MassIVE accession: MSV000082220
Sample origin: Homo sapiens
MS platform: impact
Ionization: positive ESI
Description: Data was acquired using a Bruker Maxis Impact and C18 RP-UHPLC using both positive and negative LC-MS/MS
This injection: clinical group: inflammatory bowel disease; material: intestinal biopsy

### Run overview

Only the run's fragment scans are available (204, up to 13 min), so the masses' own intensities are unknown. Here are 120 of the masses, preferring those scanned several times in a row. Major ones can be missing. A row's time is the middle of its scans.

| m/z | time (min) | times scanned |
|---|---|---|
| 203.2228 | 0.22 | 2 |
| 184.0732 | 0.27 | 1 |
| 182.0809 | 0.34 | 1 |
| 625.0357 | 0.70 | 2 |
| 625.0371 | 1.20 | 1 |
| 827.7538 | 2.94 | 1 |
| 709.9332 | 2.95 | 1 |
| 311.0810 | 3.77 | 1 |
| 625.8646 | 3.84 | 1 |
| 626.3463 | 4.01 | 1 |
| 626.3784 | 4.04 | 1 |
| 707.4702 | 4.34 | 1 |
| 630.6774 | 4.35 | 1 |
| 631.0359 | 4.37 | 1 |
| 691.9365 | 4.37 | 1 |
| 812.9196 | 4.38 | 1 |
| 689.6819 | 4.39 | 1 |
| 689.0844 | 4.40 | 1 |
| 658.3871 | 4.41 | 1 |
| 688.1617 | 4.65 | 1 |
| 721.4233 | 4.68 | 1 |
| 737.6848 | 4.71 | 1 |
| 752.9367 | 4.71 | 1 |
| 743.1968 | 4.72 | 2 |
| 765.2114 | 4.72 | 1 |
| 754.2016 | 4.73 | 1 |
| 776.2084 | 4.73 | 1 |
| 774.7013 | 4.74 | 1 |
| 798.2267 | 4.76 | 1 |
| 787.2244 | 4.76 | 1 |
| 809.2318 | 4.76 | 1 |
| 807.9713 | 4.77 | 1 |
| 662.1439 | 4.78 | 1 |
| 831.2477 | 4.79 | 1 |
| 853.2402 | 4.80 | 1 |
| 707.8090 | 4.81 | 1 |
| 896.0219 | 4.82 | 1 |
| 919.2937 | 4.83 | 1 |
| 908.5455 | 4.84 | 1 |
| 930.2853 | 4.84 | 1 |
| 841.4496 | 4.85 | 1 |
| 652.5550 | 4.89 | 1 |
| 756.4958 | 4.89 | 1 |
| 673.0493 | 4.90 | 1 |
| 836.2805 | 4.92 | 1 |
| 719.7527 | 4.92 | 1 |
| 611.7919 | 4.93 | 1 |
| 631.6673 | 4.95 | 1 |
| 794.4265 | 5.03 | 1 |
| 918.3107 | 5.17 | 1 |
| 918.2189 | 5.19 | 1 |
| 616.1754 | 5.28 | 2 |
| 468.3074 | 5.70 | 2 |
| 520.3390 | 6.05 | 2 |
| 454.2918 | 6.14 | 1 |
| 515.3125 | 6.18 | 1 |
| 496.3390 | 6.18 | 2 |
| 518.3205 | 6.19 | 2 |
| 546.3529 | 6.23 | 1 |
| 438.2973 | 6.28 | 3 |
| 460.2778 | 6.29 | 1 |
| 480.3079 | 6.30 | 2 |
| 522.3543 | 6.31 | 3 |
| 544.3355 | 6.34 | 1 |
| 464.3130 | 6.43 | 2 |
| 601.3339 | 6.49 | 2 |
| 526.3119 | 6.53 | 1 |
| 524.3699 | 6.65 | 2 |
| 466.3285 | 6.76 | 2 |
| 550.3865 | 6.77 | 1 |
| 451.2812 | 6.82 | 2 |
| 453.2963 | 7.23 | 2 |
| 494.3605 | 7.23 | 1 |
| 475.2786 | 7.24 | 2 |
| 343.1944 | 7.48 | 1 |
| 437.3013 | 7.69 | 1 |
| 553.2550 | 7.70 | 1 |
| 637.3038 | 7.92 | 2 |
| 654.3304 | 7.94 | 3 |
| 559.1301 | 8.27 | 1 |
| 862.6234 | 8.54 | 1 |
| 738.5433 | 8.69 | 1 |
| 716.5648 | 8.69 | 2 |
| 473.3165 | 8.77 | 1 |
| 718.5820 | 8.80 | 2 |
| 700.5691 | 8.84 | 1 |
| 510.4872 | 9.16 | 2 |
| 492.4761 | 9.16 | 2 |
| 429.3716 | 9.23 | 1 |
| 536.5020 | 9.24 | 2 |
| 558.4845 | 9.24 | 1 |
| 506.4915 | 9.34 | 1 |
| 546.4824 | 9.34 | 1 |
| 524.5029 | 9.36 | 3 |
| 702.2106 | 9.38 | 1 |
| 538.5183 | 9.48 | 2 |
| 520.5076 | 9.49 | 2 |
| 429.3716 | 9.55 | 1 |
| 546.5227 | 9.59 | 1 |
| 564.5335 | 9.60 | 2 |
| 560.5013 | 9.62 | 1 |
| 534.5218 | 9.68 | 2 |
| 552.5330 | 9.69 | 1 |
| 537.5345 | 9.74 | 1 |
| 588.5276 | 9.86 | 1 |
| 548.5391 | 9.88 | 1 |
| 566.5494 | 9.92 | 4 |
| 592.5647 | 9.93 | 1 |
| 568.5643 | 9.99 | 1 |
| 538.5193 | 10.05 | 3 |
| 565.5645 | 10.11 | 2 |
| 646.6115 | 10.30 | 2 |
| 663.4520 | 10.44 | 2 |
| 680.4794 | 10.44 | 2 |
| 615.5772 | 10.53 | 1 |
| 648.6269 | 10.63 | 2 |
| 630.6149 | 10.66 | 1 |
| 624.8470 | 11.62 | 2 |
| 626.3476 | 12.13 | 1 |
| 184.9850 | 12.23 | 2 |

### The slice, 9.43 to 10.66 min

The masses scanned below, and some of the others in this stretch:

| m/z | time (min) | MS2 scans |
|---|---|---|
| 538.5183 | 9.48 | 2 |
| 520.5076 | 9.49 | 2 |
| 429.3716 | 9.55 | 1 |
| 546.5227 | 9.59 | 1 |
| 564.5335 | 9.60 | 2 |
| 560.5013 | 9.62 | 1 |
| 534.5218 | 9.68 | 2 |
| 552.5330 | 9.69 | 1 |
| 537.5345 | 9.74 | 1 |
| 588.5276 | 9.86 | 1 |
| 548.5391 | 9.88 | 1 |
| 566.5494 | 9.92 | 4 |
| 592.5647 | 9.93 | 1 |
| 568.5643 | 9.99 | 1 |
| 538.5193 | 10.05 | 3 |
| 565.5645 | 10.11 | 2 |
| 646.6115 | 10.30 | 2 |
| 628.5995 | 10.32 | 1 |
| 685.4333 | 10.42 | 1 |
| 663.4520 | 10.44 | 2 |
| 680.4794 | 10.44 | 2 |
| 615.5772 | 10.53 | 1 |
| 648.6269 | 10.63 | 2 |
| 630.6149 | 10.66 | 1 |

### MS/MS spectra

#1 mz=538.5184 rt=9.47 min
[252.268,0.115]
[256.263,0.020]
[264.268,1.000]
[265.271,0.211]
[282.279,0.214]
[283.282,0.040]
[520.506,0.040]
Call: Lipid: Cer 18:1;O2/16:0 (C34H67NO3, [M+H]+).

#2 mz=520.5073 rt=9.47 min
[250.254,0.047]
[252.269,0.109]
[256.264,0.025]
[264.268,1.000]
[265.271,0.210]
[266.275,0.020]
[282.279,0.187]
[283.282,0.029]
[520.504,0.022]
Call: Comes out with scan 1, and together they fit one molecule, C34H67NO3, as [M+H]+ there and [M+H-H2O]+ here. Level 3: Cer 18:1;O2/16:0 | C34H67NO3 | [M+H-H2O]+.

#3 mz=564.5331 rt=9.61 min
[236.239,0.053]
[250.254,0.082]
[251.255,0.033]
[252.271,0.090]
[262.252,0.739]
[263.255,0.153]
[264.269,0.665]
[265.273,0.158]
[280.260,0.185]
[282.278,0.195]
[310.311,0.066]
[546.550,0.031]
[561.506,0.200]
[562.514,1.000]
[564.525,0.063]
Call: ceramide; Cer 36:2;O2; C36H69NO3; [M+H]+.

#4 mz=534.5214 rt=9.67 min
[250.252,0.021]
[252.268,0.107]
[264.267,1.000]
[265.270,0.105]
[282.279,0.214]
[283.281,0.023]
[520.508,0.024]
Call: ceramide; Cer 18:1;O2/17:0; C35H69NO3; [M+H-H2O]+.

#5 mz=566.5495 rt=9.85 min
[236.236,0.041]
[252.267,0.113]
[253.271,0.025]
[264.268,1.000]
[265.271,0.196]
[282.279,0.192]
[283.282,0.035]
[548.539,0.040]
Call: ceramide; Cer 18:1;O2/18:0; C36H71NO3; [M+H]+.

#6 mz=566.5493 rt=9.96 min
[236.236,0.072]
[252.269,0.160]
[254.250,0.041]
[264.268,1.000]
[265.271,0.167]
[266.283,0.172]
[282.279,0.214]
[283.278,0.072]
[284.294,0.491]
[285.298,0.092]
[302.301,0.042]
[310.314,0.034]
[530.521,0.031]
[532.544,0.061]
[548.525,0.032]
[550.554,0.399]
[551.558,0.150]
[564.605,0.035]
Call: ceramide; Cer 18:1;O2/18:0; C36H71NO3; [M+H]+.

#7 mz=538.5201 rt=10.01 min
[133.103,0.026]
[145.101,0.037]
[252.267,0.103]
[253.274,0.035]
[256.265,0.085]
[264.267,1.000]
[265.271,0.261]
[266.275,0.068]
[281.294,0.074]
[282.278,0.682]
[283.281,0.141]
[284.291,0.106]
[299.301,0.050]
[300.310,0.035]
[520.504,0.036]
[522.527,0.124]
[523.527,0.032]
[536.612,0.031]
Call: Cer 18:1;O2/16:0, C34H67NO3, [M+H]+; ceramide by its class-specific fragments.

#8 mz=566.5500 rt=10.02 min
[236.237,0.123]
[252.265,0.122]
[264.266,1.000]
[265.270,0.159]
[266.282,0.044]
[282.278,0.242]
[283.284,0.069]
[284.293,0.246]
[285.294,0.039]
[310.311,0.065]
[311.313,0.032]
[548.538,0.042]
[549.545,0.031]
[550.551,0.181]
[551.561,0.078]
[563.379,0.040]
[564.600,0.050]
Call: Lipid: Cer 18:1;O2/18:0 (C36H71NO3, [M+H]+). Double-bond positions are not determined.

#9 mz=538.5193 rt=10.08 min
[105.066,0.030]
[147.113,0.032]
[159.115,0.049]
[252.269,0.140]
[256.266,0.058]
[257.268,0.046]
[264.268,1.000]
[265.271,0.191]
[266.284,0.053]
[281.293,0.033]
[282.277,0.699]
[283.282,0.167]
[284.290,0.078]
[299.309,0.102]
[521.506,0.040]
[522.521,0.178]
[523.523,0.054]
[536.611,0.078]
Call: [M+H]+ of Cer 18:1;O2/16:0, C34H67NO3 (rule-based lipid annotation).

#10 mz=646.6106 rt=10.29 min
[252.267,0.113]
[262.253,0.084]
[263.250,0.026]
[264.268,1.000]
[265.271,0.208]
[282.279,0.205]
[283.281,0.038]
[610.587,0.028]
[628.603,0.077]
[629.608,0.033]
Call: Level 3: Cer 18:1;O2/24:2 | C42H79NO3 | [M+H]+.

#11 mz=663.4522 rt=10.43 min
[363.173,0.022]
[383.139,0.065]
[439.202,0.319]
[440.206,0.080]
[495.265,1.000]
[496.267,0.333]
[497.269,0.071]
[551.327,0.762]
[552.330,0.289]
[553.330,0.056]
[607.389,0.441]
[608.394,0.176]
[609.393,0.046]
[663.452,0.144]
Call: [M+H]+, C42H63O4P, CC(C)(C)c1ccc(OP(=O)(Oc2ccc(C(C)(C)C)cc2C(C)(C)C)Oc2ccc(C(C)(C)C)cc2C(C)(C)C)c(C(C)(C)C)c1, Tris(2,4-di-tert-butylphenyl)phosphate [level 2]

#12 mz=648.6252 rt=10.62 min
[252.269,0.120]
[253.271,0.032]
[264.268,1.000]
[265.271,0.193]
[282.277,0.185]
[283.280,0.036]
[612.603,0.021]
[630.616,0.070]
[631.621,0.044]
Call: Cer 18:1;O2/24:1, C42H81NO3, [M+H]+; ceramide by its class-specific fragments.

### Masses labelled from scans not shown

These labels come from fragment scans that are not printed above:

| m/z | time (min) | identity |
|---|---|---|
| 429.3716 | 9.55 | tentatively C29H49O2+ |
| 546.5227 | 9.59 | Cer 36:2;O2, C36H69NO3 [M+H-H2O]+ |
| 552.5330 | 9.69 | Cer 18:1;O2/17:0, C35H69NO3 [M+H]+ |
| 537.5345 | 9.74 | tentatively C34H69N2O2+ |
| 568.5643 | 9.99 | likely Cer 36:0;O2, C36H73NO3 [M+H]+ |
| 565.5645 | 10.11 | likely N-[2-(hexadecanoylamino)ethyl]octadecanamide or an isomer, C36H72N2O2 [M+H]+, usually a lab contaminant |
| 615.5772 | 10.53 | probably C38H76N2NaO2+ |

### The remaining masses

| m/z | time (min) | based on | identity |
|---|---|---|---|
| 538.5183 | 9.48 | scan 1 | Cer 18:1;O2/16:0, C34H67NO3 [M+H]+ |
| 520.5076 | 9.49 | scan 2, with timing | probably [M+H-H2O]+ of the molecule that gives 538.5183 (Cer 18:1;O2/16:0) |
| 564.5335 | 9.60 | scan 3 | Cer 36:2;O2, C36H69NO3 [M+H]+ |
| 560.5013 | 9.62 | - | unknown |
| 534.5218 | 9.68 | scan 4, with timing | probably [M+H-H2O]+ of the molecule that gives 552.5330 (Cer 18:1;O2/17:0) |
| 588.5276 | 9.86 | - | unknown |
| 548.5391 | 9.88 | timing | probably [M+H-H2O]+ of the molecule that gives 566.5494 (Cer 18:1;O2/18:0) |
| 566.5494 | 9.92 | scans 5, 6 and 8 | Cer 18:1;O2/18:0, C36H71NO3 [M+H]+ |
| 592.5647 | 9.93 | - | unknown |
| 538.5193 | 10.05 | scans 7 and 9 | Cer 18:1;O2/16:0, C34H67NO3 [M+H]+ |
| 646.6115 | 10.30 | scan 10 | Cer 18:1;O2/24:2, C42H79NO3 [M+H]+ |
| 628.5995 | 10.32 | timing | probably [M+H-H2O]+ of the molecule that gives 646.6115 (Cer 18:1;O2/24:2) |
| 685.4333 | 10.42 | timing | probably [M+Na]+ of the molecule that gives 663.4520 (putatively Tris(2,4-di-tert-butylphenyl)phosphate), usually a lab contaminant |
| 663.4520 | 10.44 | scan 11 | putatively Tris(2,4-di-tert-butylphenyl)phosphate, C42H63O4P [M+H]+, usually a lab contaminant |
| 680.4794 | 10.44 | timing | probably [M+NH4]+ of the molecule that gives 663.4520 (putatively Tris(2,4-di-tert-butylphenyl)phosphate), usually a lab contaminant |
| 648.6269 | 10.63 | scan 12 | Cer 18:1;O2/24:1, C42H81NO3 [M+H]+ |
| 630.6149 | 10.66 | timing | probably [M+H-H2O]+ of the molecule that gives 648.6269 (Cer 18:1;O2/24:1) |

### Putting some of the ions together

- At 9.48 min, 2 masses probably come from one molecule, Cer 18:1;O2/16:0 (C34H67NO3): 538.5183 [M+H]+ and 520.5076 [M+H-H2O]+.
- At 9.69 min, 2 masses probably come from one molecule, Cer 18:1;O2/17:0 (C35H69NO3): 552.5330 [M+H]+ and 534.5218 [M+H-H2O]+.
- At 9.92 min, 2 masses probably come from one molecule, Cer 18:1;O2/18:0 (C36H71NO3): 566.5494 [M+H]+ and 548.5391 [M+H-H2O]+.
- At 10.30 min, 2 masses probably come from one molecule, Cer 18:1;O2/24:2 (C42H79NO3): 646.6115 [M+H]+ and 628.5995 [M+H-H2O]+.
- At 10.44 min, 3 masses probably come from one molecule, putatively Tris(2,4-di-tert-butylphenyl)phosphate (C42H63O4P), usually a lab contaminant: 663.4520 [M+H]+, 685.4333 [M+Na]+ and 680.4794 [M+NH4]+.
- At 10.63 min, 2 masses probably come from one molecule, Cer 18:1;O2/24:1 (C42H81NO3): 648.6269 [M+H]+ and 630.6149 [M+H-H2O]+.